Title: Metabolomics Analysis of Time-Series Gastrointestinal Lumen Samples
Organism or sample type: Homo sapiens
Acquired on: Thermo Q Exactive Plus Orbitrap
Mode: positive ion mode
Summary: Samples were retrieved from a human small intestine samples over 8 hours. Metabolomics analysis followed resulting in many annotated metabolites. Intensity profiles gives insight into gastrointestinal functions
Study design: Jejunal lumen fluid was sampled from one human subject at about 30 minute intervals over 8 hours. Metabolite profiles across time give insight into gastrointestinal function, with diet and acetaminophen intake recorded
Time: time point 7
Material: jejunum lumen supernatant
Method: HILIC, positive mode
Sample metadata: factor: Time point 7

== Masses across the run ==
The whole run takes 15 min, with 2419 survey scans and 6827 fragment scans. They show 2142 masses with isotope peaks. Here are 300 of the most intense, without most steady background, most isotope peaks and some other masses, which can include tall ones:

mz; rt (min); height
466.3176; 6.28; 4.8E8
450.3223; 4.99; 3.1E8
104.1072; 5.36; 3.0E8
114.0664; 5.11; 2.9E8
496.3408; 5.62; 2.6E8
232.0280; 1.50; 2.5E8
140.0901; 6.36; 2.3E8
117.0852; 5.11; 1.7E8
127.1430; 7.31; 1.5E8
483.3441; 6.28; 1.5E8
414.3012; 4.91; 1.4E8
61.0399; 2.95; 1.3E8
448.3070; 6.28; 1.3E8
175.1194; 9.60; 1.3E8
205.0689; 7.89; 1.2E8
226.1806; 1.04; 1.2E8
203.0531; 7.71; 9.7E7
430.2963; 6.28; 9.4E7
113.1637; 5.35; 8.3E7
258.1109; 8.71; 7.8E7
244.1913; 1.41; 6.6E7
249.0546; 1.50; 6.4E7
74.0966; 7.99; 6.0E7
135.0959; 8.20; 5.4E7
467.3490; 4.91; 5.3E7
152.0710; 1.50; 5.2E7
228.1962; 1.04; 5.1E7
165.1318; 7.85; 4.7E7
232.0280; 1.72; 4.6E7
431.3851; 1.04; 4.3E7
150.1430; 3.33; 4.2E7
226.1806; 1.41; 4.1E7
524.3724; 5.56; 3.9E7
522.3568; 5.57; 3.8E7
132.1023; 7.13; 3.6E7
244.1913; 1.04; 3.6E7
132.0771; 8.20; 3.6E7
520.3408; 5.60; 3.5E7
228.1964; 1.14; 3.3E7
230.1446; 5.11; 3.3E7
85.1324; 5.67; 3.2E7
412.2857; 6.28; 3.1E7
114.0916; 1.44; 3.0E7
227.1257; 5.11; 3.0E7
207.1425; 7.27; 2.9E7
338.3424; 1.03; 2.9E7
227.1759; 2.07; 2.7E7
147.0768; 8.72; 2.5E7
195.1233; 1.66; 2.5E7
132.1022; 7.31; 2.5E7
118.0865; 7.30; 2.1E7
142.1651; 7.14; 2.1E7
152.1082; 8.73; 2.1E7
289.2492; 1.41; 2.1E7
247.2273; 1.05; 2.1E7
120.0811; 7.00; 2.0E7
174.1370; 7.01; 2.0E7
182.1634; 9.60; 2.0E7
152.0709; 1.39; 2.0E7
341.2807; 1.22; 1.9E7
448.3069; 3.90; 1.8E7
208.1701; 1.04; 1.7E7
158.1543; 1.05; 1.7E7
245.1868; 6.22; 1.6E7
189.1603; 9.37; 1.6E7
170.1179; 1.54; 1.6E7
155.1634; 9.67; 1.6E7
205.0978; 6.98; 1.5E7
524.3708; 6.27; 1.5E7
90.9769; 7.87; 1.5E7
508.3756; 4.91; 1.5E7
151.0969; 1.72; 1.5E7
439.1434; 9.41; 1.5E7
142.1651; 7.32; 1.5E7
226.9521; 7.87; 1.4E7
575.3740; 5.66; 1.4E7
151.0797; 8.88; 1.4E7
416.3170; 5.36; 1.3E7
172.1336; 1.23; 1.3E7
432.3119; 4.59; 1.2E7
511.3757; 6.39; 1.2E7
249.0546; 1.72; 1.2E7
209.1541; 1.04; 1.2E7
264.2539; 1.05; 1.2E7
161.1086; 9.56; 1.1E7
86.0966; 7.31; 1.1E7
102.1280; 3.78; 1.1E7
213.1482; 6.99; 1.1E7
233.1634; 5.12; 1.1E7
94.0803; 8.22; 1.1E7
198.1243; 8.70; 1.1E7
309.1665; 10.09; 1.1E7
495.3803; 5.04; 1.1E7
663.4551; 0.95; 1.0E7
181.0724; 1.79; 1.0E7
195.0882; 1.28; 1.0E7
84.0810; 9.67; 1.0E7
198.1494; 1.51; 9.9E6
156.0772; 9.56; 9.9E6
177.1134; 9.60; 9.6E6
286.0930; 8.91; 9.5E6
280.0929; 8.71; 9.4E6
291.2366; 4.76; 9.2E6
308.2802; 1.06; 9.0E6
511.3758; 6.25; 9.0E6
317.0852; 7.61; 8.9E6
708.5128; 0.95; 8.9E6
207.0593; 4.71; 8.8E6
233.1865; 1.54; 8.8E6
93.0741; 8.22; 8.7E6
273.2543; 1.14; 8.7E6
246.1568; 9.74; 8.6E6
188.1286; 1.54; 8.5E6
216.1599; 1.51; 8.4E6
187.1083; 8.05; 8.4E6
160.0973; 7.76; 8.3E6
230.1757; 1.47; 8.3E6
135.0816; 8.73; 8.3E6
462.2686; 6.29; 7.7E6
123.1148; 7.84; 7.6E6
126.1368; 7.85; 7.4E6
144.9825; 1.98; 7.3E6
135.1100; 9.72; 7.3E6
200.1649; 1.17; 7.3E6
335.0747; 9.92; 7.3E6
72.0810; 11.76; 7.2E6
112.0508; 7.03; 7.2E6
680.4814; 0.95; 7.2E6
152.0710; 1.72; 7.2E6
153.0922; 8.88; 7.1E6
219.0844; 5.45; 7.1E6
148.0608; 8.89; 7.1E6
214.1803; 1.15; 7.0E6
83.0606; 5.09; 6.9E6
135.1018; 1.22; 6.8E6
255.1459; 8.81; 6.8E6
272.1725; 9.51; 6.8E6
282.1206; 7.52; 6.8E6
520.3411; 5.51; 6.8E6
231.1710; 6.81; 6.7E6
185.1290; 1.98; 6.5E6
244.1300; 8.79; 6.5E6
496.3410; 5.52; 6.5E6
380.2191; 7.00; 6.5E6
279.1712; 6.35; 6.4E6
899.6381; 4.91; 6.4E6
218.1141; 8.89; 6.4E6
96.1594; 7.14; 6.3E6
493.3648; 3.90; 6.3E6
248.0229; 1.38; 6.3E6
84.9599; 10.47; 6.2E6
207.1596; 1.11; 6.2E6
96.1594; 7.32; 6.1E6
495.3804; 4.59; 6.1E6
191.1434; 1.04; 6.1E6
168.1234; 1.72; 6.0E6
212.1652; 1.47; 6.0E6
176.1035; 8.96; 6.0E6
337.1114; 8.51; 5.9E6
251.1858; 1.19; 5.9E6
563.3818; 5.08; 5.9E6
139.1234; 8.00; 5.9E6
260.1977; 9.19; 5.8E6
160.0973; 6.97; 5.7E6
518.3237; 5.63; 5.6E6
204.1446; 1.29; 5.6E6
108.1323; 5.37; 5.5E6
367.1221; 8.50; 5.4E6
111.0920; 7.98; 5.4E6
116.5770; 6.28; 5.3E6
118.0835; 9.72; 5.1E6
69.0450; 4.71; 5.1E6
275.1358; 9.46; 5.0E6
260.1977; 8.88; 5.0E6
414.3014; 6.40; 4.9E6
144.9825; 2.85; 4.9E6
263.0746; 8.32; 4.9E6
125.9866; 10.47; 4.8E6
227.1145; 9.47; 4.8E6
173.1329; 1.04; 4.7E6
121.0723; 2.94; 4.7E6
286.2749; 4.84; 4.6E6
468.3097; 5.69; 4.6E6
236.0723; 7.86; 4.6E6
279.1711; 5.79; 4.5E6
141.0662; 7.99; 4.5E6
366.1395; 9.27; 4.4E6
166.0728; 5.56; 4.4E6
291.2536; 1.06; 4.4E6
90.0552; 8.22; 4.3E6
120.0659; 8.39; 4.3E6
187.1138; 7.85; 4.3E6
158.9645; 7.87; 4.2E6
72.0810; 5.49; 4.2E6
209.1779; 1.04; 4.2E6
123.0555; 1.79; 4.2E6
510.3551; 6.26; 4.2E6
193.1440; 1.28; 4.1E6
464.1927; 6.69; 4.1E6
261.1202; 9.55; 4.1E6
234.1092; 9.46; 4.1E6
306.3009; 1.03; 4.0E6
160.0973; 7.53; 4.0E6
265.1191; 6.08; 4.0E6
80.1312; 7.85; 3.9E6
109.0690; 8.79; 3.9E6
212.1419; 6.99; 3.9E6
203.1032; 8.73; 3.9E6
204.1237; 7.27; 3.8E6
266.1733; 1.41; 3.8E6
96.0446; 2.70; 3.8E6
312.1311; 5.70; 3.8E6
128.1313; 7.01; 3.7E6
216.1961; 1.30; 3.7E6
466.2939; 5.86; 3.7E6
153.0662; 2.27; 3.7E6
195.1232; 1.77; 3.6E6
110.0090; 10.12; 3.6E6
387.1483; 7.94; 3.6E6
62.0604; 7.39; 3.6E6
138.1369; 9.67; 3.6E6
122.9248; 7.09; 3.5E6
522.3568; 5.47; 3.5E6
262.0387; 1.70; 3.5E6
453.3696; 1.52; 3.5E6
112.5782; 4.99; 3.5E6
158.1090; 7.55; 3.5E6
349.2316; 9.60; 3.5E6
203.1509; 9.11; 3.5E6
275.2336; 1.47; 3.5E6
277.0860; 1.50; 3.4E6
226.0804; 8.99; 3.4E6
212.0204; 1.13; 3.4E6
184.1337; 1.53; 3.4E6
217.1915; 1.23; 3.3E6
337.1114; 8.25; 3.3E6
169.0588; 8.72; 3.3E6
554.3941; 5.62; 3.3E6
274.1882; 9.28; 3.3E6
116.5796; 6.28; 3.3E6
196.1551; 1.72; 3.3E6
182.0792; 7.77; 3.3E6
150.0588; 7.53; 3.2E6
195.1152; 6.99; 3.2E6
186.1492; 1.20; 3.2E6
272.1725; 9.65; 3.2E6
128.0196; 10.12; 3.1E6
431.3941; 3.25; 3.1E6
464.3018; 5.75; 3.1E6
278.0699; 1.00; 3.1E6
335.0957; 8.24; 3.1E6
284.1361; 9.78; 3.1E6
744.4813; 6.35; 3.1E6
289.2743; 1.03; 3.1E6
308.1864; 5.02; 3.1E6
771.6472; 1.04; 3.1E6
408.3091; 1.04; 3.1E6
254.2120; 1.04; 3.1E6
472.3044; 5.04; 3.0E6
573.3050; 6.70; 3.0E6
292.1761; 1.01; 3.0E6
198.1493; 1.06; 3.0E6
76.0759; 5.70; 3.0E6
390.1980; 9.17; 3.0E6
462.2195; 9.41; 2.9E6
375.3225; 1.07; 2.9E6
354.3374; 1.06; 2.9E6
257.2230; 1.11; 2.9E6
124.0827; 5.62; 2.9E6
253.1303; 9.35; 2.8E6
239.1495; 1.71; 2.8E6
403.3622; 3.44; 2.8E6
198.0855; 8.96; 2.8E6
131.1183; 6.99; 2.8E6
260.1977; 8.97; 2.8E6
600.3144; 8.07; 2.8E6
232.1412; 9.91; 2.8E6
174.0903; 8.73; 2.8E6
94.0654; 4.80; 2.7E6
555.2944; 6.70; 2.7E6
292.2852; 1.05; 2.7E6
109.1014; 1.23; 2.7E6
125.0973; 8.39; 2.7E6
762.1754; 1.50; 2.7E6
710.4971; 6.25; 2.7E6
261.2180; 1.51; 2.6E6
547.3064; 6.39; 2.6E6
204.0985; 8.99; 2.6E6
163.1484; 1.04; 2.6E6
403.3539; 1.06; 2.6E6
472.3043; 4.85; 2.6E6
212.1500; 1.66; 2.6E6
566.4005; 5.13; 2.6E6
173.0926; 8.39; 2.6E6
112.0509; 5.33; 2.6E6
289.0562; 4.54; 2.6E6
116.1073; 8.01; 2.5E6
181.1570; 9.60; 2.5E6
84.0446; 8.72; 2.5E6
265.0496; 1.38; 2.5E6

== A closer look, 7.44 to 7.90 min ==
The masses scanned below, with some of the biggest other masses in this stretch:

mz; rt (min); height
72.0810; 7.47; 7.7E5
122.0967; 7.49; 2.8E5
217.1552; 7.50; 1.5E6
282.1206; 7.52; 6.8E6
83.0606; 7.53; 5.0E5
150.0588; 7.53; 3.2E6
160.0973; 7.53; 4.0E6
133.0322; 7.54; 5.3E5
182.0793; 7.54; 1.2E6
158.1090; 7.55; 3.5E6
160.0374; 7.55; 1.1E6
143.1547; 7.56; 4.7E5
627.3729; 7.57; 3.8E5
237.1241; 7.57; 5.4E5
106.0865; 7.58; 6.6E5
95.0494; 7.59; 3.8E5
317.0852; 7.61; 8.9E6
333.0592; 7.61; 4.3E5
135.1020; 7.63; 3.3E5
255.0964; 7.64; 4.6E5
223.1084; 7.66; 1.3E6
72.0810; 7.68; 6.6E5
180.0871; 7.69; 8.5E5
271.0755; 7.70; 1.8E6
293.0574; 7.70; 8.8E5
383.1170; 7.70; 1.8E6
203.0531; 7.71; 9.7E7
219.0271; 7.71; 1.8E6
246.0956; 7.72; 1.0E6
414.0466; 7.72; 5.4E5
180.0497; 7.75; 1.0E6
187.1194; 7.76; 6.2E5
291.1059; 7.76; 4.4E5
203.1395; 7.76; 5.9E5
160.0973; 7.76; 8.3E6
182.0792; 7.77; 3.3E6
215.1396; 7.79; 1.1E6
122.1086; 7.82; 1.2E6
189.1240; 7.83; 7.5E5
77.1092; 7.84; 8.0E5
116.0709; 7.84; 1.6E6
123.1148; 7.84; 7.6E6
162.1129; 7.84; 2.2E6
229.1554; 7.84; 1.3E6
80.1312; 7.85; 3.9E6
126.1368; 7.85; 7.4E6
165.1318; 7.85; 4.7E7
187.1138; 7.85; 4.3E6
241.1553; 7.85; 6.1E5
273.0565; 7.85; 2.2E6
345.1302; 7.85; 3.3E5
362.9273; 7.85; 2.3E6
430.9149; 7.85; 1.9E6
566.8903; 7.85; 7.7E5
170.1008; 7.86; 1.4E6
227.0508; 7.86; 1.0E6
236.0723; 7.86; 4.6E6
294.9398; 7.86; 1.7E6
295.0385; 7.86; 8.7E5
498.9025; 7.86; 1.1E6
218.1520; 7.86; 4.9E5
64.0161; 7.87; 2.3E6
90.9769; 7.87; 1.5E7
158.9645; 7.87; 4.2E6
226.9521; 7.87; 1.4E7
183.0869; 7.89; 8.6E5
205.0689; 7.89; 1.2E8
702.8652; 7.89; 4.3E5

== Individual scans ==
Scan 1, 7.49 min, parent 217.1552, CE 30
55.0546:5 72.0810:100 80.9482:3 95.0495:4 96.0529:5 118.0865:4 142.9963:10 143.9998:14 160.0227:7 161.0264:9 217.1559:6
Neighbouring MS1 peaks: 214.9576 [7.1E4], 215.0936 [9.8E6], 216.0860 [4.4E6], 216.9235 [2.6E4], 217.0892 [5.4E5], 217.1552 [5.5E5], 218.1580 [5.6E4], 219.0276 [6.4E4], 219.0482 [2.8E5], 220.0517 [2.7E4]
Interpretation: Ion C10H21N2O3+, likely [M+H]+ of C10H20N2O3; structure open. Estimated probability 1.00. Class: Carboxylic acids and derivatives.
Fragment ions: 217.1559 = C10H21N2O3+ (precursor) | 118.0865 = C5H12NO2+ (loss of C5H9NO) | 72.0810 = C4H10N+ (loss of C6H11NO3) | 55.0546 = C4H7+ (loss of C6H14N2O3)
Possible structures for C10H20N2O3 [M+H]+ (probability): Valylvaline, CC(C)C(N)C(=O)NC(C(=O)O)C(C)C 15% | other 85%

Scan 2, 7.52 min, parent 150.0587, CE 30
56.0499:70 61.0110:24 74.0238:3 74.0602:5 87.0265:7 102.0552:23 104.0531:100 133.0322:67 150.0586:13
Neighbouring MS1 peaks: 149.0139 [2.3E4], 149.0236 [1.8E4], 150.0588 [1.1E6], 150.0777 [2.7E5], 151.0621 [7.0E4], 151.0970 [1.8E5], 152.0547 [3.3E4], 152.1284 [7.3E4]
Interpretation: Neutral formula C5H11NO2S ([M+H]+); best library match Methionine, SMILES CSCCC(N)C(=O)O. Stereochemistry is not determined.
Fragment ions: 150.0586 = C5H12NO2S+ (precursor) | 133.0322 = C5H9O2S+ (loss of NH3) | 104.0531 = C4H10NS+ (loss of CH2O2) | 102.0552 = C4H8NO2+ (loss of CH4S) | 87.0265 = C4H7S+ (loss of CH5NO2) | 74.0602 = C3H8NO+ (loss of C2H4OS) | 74.0238 = C2H4NO2+ (loss of C3H8S) | 61.0110 = C2H5S+ (loss of C3H7NO2) | 56.0499 = C3H6N+ (loss of C2H6O2S)

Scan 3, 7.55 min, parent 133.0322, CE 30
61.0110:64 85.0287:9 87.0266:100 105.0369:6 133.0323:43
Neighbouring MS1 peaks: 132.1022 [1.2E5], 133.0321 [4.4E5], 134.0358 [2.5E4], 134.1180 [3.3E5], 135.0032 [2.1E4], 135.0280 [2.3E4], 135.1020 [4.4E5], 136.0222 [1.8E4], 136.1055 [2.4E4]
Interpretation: Elutes with scan 2, and the two masses fit one molecule, C5H11NO2S, as [M+H]+ there and [M+H-NH3]+ here. So this ion is probably C5H9O2S+.
Fragment ions: 133.0323 = C5H9O2S+ (precursor) | 105.0369 = C4H9OS+ (loss of CO) | 87.0266 = C4H7S+ (loss of CH2O2) | 85.0287 = C4H5O2+ (loss of CH4S) | 61.0110 = C2H5S+ (loss of C3H4O2)
Possible structures for C5H8O2S [M+H]+ (probability): 3-methylsulfanyloxolan-2-one, CSC1CCOC1=O 42% | other 58%

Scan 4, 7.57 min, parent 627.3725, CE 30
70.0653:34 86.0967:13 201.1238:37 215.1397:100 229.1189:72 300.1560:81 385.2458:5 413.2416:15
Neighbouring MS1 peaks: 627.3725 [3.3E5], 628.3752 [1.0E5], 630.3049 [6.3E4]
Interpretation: By mass alone: 86.0967 C5H12N+, 70.0653 C4H8N+. Commonly read as 70.0653 (proline immonium), though other structures fit.

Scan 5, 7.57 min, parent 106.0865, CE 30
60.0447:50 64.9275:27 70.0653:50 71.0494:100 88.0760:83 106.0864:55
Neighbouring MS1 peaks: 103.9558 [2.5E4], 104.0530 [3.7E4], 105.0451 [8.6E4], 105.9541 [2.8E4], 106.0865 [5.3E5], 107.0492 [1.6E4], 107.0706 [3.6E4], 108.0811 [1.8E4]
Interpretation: Ion C4H12NO2+, likely [M+H]+ of C4H11NO2; structure open. Estimated probability 1.00.
Fragment ions: 106.0864 = C4H12NO2+ (precursor) | 88.0760 = C4H10NO+ (loss of H2O) | 71.0494 = C4H7O+ (loss of H2O + NH3) | 70.0653 = C4H8N+ (loss of 2 H2O) | 60.0447 = C2H6NO+ (loss of C2H6O)
Possible structures for C4H11NO2 [M+H]+ (probability): 2-aminobutane-1,4-diol, NC(CO)CCO 21% | other 79%

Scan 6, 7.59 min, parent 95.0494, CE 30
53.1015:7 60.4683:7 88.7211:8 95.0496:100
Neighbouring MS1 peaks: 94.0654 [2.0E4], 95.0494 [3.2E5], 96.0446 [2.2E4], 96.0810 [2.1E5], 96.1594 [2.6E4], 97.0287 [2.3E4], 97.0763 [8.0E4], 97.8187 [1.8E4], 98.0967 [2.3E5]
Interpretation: The ion is C6H7O+. A better scan would help confirm this.

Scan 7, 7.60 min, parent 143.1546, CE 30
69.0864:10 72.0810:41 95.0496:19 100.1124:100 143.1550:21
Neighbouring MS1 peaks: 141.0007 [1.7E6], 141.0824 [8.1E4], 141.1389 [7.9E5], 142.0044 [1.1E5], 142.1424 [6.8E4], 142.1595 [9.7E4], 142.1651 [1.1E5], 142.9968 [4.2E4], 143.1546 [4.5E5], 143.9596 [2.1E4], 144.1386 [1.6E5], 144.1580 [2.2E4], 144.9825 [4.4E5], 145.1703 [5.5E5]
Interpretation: The ion is C8H19N2+. Estimated probability 0.99.
Fragment ions: 143.1550 = C8H19N2+ (precursor) | 100.1124 = C6H14N+ (loss of C2H5N) | 72.0810 = C4H10N+ (loss of C4H9N)

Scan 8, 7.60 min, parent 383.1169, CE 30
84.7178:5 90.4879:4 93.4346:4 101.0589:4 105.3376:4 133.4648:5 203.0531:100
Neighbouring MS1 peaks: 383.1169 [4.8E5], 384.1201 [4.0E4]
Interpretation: Best ion formula, uncertain: C12H24NaO12+. A better scan would help confirm this. Estimated probability 0.77.
Fragment ions: 203.0531 = C6H12NaO6+ (loss of C6H12O6)

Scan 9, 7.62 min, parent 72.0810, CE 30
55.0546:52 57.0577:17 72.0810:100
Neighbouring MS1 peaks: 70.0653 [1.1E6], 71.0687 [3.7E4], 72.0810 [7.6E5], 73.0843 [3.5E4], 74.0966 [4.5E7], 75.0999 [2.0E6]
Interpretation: The ion is C4H10N+. Estimated probability 1.00.
Fragment ions: 72.0810 = C4H10N+ (precursor) | 55.0546 = C4H7+ (loss of NH3)

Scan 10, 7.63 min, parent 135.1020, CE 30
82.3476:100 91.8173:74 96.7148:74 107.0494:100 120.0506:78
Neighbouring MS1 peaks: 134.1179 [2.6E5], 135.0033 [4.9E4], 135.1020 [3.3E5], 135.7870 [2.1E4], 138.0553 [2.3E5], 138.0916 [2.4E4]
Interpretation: The ion is C6H15O3+. A better scan would help confirm this. Some main peaks are unassigned, so the spectrum may be mixed.

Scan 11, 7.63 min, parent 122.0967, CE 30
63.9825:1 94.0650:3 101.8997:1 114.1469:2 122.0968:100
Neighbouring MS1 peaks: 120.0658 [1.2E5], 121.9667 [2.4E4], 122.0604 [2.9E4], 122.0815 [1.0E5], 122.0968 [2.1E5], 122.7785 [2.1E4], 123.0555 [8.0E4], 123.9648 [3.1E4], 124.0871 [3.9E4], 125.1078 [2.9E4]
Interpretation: Ion C8H12N+, likely [M+H]+ of C8H11N; structure open.

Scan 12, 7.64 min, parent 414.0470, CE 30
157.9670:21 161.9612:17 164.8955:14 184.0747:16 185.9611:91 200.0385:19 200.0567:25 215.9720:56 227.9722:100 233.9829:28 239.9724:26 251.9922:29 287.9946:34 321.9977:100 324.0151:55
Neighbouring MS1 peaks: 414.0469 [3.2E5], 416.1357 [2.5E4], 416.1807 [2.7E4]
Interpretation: Likely inorganic or metal-containing ion. Estimated probability 0.80.

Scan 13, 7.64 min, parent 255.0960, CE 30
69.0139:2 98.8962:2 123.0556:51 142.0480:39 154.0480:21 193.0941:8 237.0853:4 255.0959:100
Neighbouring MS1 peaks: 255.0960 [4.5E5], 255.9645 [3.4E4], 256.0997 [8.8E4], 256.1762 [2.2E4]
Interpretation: Ion C9H16N2NaO5+, likely [M+Na]+ of C9H16N2O5; structure open. Estimated probability 0.93. Class: Carboxylic acids and derivatives. A better scan would help confirm this.
Fragment ions: 255.0959 = C9H16N2NaO5+ (precursor) | 237.0853 = C9H14N2NaO4+ (loss of H2O) | 154.0480 = C5H9NNaO3+ (loss of C4H7NO2) | 142.0480 = C4H9NNaO3+ (loss of C5H7NO2) | 123.0556 = C6H7N2O+
Possible structures for C9H16N2O5 [M+Na]+ (probability): Hydroxyprolyl-Threonine, CC(O)C(NC(=O)C1CC(O)CN1)C(=O)O 21% | 2-[[(2S)-2-acetamidopropanoyl]amino]-3-hydroxybutanoic acid, CC(=O)NC(C)C(=O)NC(C(=O)O)C(C)O (in silico) 5% | other 74%

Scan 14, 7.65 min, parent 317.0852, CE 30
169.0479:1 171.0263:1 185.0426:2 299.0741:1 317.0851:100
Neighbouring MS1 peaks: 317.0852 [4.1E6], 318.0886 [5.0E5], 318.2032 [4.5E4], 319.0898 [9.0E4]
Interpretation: Ion C11H18NaO9+, likely [M+Na]+ of C11H18O9; structure open. Estimated probability 0.96.
Fragment ions: 317.0851 = C11H18NaO9+ (precursor) | 299.0741 = C11H16NaO8+ (loss of H2O) | 185.0426 = C6H10NaO5+ (loss of C5H8O4) | 171.0263 = C5H8NaO5+ (loss of C6H10O4) | 169.0479 = C6H10NaO4+ (loss of C5H8O5)

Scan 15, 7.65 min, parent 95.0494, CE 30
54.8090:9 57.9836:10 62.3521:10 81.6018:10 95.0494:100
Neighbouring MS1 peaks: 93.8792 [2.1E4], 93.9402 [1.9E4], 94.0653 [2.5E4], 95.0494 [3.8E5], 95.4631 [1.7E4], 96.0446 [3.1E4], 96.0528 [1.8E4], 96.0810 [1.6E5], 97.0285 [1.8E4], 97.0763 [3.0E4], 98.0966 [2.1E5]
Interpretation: Best ion formula, uncertain: C6H7O+. A better scan would help confirm this.

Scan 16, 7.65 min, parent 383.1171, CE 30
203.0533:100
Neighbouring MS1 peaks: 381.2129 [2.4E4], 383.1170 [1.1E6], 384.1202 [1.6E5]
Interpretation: Best ion formula, uncertain: C12H24NaO12+. A better scan would help confirm this. Estimated probability 0.77.
Fragment ions: 203.0533 = C6H12NaO6+ (loss of C6H12O6)

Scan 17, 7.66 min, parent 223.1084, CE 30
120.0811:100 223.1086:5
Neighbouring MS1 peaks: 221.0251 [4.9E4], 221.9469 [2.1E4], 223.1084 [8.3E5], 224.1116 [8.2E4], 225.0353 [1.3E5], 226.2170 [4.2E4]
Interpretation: Likely Glycyl-phenylalanine, NCC(=O)NC(Cc1ccccc1)C(=O)O or a close isomer (C11H14N2O3, [M+H]+). A better scan would help confirm this. Estimated probability 0.87.
Fragment ions: 223.1086 = C11H15N2O3+ (precursor) | 120.0811 = C8H10N+ (loss of C3H5NO3)

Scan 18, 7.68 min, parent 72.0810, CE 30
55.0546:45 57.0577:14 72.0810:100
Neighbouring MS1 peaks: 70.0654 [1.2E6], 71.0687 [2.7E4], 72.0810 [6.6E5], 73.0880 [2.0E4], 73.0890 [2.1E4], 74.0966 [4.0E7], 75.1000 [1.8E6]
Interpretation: Best ion formula, uncertain: C4H10N+. Estimated probability 0.87.
Fragment ions: 72.0810 = C4H10N+ (precursor) | 55.0546 = C4H7+ (loss of NH3)

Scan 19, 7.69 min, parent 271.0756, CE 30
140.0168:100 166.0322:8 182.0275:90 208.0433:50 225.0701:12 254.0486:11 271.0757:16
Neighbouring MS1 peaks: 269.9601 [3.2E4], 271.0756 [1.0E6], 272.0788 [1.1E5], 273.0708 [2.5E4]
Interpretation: [M+H]+ of C11H14N2O4S, probably 3-(Cystein-S-yl)paracetamol, CC(=O)Nc1ccc(O)c(SCC(N)C(=O)O)c1. Estimated probability 0.74.
Fragment ions: 271.0757 = C11H15N2O4S+ (precursor) | 254.0486 = C11H12NO4S+ (loss of NH3) | 225.0701 = C10H13N2O2S+ (loss of CH2O2) | 208.0433 = C10H10NO2S+ (loss of CH5NO2) | 182.0275 = C8H8NO2S+ from *Sc1cc(NC(C)=O)ccc1O | 166.0322 = C8H8NOS+ (loss of C3H7NO3) | 140.0168 = C6H6NOS+ (loss of C5H9NO3)
Possible structures for C11H14N2O4S [M+H]+ (probability): 3-(Cystein-S-yl)paracetamol, CC(=O)Nc1ccc(O)c(SCC(N)C(=O)O)c1 74% | CC(=O)Nc1ccc(O)cc1SCC(N)C(=O)O 4% | other 22%

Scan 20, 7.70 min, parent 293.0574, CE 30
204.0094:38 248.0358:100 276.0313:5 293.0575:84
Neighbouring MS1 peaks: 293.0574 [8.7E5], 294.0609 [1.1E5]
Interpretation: Elutes with scan 19, and together they fit one molecule, C11H14N2O4S, as [M+H]+ there and [M+Na]+ here. [M+Na]+ of C11H14N2O4S, probably 3-(Cystein-S-yl)paracetamol, CC(=O)Nc1ccc(O)c(SCC(N)C(=O)O)c1. Estimated probability 0.75.
Fragment ions: 293.0575 = C11H14N2NaO4S+ (precursor) | 276.0313 = C11H11NNaO4S+ (loss of NH3) | 248.0358 = C10H11NNaO3S+ (loss of CH3NO) | 204.0094 = C8H7NNaO2S+ (loss of C3H7NO2)
Possible structures for C11H14N2O4S [M+Na]+ (probability): 3-(Cystein-S-yl)paracetamol, CC(=O)Nc1ccc(O)c(SCC(N)C(=O)O)c1 75% | other 25%

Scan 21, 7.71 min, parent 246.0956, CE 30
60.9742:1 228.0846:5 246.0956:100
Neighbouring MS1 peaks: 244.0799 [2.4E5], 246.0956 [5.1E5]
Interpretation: Best ion formula, uncertain: C8H17NNaO6+. A better scan would help confirm this. Estimated probability 0.73.
Fragment ions: 246.0956 = C8H17NNaO6+ (precursor) | 228.0846 = C8H15NNaO5+ (loss of H2O)
Possible structures for C8H17NO6 [M+Na]+ (probability): N-(1,3,4,5,6-pentahydroxyhexan-2-yl)acetamide, CC(=O)NC(CO)C(O)C(O)C(O)CO 29% | other 71%

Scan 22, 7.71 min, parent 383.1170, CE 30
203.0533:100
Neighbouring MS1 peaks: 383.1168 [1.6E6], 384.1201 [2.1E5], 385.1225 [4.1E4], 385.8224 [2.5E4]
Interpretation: Best ion formula, uncertain: C12H24NaO12+. A better scan would help confirm this. Estimated probability 0.69.
Fragment ions: 203.0533 = C6H12NaO6+ (loss of C6H12O6)

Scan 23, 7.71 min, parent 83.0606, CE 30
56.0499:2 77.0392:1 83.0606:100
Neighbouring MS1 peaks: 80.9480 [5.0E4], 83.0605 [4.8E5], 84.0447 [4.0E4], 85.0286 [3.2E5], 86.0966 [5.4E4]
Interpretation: Ion C4H7N2+, likely [M+H]+ of C4H6N2; structure open. A better scan would help confirm this. Estimated probability 0.83.
Fragment ions: 83.0606 = C4H7N2+ (precursor) | 56.0499 = C3H6N+ (loss of HCN)
Possible structures for C4H6N2 [M+H]+ (probability): Fomepizole, Cc1cn[nH]c1 29% | 2-Methylimidazole, Cc1ncc[nH]1 8% | 1-Methylimidazole, Cn1ccnc1 7% | other 56%

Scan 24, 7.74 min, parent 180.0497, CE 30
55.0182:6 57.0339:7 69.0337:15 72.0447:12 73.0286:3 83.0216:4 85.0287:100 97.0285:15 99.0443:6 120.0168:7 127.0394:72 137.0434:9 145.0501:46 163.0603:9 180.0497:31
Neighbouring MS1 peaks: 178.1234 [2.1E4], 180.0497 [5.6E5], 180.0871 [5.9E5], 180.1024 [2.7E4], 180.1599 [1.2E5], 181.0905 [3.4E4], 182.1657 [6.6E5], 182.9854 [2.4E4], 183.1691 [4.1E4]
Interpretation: By mass alone: 127.0394 C6H7O3+, 72.0447 C3H6NO+, 69.0337 C4H5O+, 55.0182 C3H3O+. The spectrum may be mixed.

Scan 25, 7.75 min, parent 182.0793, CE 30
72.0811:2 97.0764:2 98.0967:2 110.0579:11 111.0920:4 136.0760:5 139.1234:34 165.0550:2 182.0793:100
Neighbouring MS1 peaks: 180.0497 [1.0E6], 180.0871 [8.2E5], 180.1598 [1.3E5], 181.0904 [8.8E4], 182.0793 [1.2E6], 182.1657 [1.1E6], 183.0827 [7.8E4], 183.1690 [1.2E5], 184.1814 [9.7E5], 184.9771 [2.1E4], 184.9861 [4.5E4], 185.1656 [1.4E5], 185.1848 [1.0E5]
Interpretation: Best ion formula, uncertain: C7H13NNaO3+. Another ion of the same compound would help confirm this.

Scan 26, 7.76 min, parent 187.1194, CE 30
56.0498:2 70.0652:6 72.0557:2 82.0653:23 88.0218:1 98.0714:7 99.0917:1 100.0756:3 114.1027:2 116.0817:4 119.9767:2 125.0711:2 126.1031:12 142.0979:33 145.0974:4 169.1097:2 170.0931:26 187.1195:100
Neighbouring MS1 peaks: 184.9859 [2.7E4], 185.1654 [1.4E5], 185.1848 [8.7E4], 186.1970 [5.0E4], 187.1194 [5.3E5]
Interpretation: The ion is C7H15N4O2+. Estimated probability 0.97.
Fragment ions: 187.1195 = C7H15N4O2+ (precursor) | 170.0931 = C7H12N3O2+ (loss of NH3) | 169.1097 = C7H13N4O+ (loss of H2O) | 145.0974 = C6H13N2O2+ (loss of CH2N2) | 142.0979 = C6H12N3O+ (loss of CH3NO) | 126.1031 = C6H12N3+ (loss of CH3NO2) | 125.0711 = C6H9N2O+ (loss of CH6N2O) | 116.0817 = C4H10N3O+ (loss of C3H5NO) | 114.1027 = C5H12N3+ (loss of C2H3NO2) | 100.0756 = C5H10NO+ (loss of C2H5N3O) | 99.0917 = C5H11N2+ (loss of C2H4N2O2) | 98.0714 = C4H8N3+ (loss of C3H7NO2) | 82.0653 = C5H8N+ (loss of C2H7N3O2) | 70.0652 = C4H8N+ (loss of C3H7N3O2) | 56.0498 = C3H6N+ (loss of C4H9N3O2)
Possible structures for C7H14N4O2 [M+H]+ (probability): NC1=NCCC(CC(N)C(=O)O)N1 6% | 1-[2-[(2S,4R)-4-amino-5-oxooxolan-2-yl]ethyl]guanidine, N=C(N)NCCC1CC(N)C(=O)O1 4% | other 90%

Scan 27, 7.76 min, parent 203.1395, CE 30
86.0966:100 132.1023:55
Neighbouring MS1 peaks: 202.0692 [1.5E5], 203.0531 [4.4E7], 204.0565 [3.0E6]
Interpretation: [M+H]+ of C9H18N2O3; a weak lead is Ala-Leu, CC(C)CC(NC(=O)C(C)N)C(=O)O or something close to it. Estimated probability 0.53. The spectrum may be mixed.
Fragment ions: 132.1023 = C6H14NO2+ (loss of C3H5NO) | 86.0966 = C5H12N+ (loss of C4H7NO3)

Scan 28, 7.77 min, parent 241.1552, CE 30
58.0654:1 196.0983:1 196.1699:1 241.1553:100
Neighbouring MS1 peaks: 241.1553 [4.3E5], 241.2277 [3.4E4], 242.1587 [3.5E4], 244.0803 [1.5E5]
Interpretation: The ion is C12H21N2O3+. A better scan would help confirm this. Estimated probability 0.96.
Fragment ions: 241.1553 = C12H21N2O3+ (precursor) | 196.0983 = C10H14NO3+ (loss of C2H7N) | 58.0654 = C3H8N+ (loss of C9H13NO3)

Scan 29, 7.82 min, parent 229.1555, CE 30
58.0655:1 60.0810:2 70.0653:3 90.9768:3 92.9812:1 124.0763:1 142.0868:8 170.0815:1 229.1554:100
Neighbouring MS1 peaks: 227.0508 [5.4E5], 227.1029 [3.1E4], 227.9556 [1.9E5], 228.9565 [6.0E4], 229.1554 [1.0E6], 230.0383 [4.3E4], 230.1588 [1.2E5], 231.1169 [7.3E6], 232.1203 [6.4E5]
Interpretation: [M]+ of C11H21N2O3; best candidate, uncertain: Tmap, CC(C(=O)N1CCCC1C(=O)[O-])[N+](C)(C)C. Estimated probability 0.69. Class: Carboxylic acids and derivatives.
Fragment ions: 229.1554 = C11H21N2O3+ (precursor) | 170.0815 = C8H12NO3+ (loss of C3H9N) | 142.0868 = C7H12NO2+ (loss of C4H9NO) | 124.0763 = C7H10NO+ (loss of C4H11NO2) | 70.0653 = C4H8N+ (loss of C7H13NO3) | 60.0810 = C3H10N+ (loss of C8H11NO3) | 58.0655 = C3H8N+ (loss of C8H13NO3)
Possible structures for C11H20N2O3 [M]+ (probability): Tmap, CC(C(=O)N1CCCC1C(=O)[O-])[N+](C)(C)C 69% | other 31%

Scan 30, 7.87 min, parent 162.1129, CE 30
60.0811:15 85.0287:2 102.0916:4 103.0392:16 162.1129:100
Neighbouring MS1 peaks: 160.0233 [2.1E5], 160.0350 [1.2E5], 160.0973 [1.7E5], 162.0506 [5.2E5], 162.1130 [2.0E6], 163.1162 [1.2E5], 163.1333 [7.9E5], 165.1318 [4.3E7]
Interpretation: The ion is C7H16NO3+. Estimated probability 1.00.
Fragment ions: 162.1129 = C7H16NO3+ (precursor) | 103.0392 = C4H7O3+ (loss of C3H9N) | 102.0916 = C5H12NO+ (loss of C2H4O2) | 85.0287 = C4H5O2+ | 60.0811 = C3H10N+ (loss of C4H6O3)

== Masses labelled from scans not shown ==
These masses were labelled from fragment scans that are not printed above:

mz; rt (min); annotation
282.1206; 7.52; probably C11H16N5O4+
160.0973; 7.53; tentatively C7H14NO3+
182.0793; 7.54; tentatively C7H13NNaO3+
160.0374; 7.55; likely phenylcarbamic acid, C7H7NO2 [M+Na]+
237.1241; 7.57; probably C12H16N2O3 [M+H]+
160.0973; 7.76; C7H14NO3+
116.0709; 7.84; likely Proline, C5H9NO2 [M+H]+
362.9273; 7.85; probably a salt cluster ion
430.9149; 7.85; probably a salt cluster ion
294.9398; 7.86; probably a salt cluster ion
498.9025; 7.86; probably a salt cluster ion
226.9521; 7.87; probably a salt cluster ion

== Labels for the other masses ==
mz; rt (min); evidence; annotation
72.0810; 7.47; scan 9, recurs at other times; C4H10N+ (perhaps background, or a peak's tail)
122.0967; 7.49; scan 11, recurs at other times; probably C8H11N [M+H]+ (perhaps background, or a peak's tail)
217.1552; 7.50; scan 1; probably C10H20N2O3 [M+H]+
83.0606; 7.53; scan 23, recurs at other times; probably C4H6N2 [M+H]+ (perhaps background, or a peak's tail)
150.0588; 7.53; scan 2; putatively Methionine, C5H11NO2S [M+H]+
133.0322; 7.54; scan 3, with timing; probably [M+H-NH3]+ of the molecule that gives 150.0588 (putatively Methionine)
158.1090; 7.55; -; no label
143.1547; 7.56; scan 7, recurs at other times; C8H19N2+ (perhaps background, or a peak's tail)
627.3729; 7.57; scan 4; no label
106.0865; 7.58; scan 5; probably C4H11NO2 [M+H]+
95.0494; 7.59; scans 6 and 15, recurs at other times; probably C6H7O+ (perhaps background, or a peak's tail)
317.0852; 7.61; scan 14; probably C11H18O9 [M+Na]+
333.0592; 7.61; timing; probably [M+K]+ of the molecule that gives 317.0852 (C11H18O9)
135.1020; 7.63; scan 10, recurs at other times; probably C6H15O3+ (the spectrum may be mixed) (perhaps background, or a peak's tail)
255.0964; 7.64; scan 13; probably C9H16N2O5 [M+Na]+
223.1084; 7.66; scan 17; likely Glycyl-phenylalanine or an isomer, C11H14N2O3 [M+H]+
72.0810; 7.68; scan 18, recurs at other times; tentatively C4H10N+ (perhaps background, or a peak's tail)
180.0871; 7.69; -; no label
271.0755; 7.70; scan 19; likely 3-(Cystein-S-yl)paracetamol, C11H14N2O4S [M+H]+
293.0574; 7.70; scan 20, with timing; probably [M+Na]+ of the molecule that gives 271.0755 (likely 3-(Cystein-S-yl)paracetamol)
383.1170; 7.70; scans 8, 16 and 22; tentatively C12H24NaO12+
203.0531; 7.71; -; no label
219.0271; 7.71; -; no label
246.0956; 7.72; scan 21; tentatively C8H17NNaO6+
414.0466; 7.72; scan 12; probably an inorganic or metal-containing ion
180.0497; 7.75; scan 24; no label
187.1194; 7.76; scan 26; C7H15N4O2+
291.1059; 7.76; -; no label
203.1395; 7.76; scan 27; tentatively Ala-Leu or an isomer, C9H18N2O3 [M+H]+ (the spectrum may be mixed)
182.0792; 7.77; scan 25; tentatively C7H13NNaO3+
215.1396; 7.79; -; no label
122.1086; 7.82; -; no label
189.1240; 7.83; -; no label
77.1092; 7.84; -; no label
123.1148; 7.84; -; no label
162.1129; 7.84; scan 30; C7H16NO3+
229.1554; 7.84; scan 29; tentatively Tmap, C11H21N2O3 [M]+
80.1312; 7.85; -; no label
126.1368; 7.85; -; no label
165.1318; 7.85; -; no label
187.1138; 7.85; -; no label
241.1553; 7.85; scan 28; probably C12H21N2O3+
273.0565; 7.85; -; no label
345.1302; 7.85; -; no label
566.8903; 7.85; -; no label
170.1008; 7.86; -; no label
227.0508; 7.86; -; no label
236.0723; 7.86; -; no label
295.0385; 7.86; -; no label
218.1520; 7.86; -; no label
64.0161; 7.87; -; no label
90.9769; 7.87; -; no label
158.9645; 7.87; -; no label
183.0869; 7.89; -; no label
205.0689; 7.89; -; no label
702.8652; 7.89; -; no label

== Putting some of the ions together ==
- At 7.53 min, 2 masses probably come from one molecule, putatively Methionine (C5H11NO2S): 150.0588 [M+H]+ and 133.0322 [M+H-NH3]+.
- At 7.61 min, 2 masses probably come from one molecule, C11H18O9: 317.0852 [M+Na]+ and 333.0592 [M+K]+.
- At 7.70 min, 2 masses probably come from one molecule, likely 3-(Cystein-S-yl)paracetamol (C11H14N2O4S): 271.0755 [M+H]+ and 293.0574 [M+Na]+.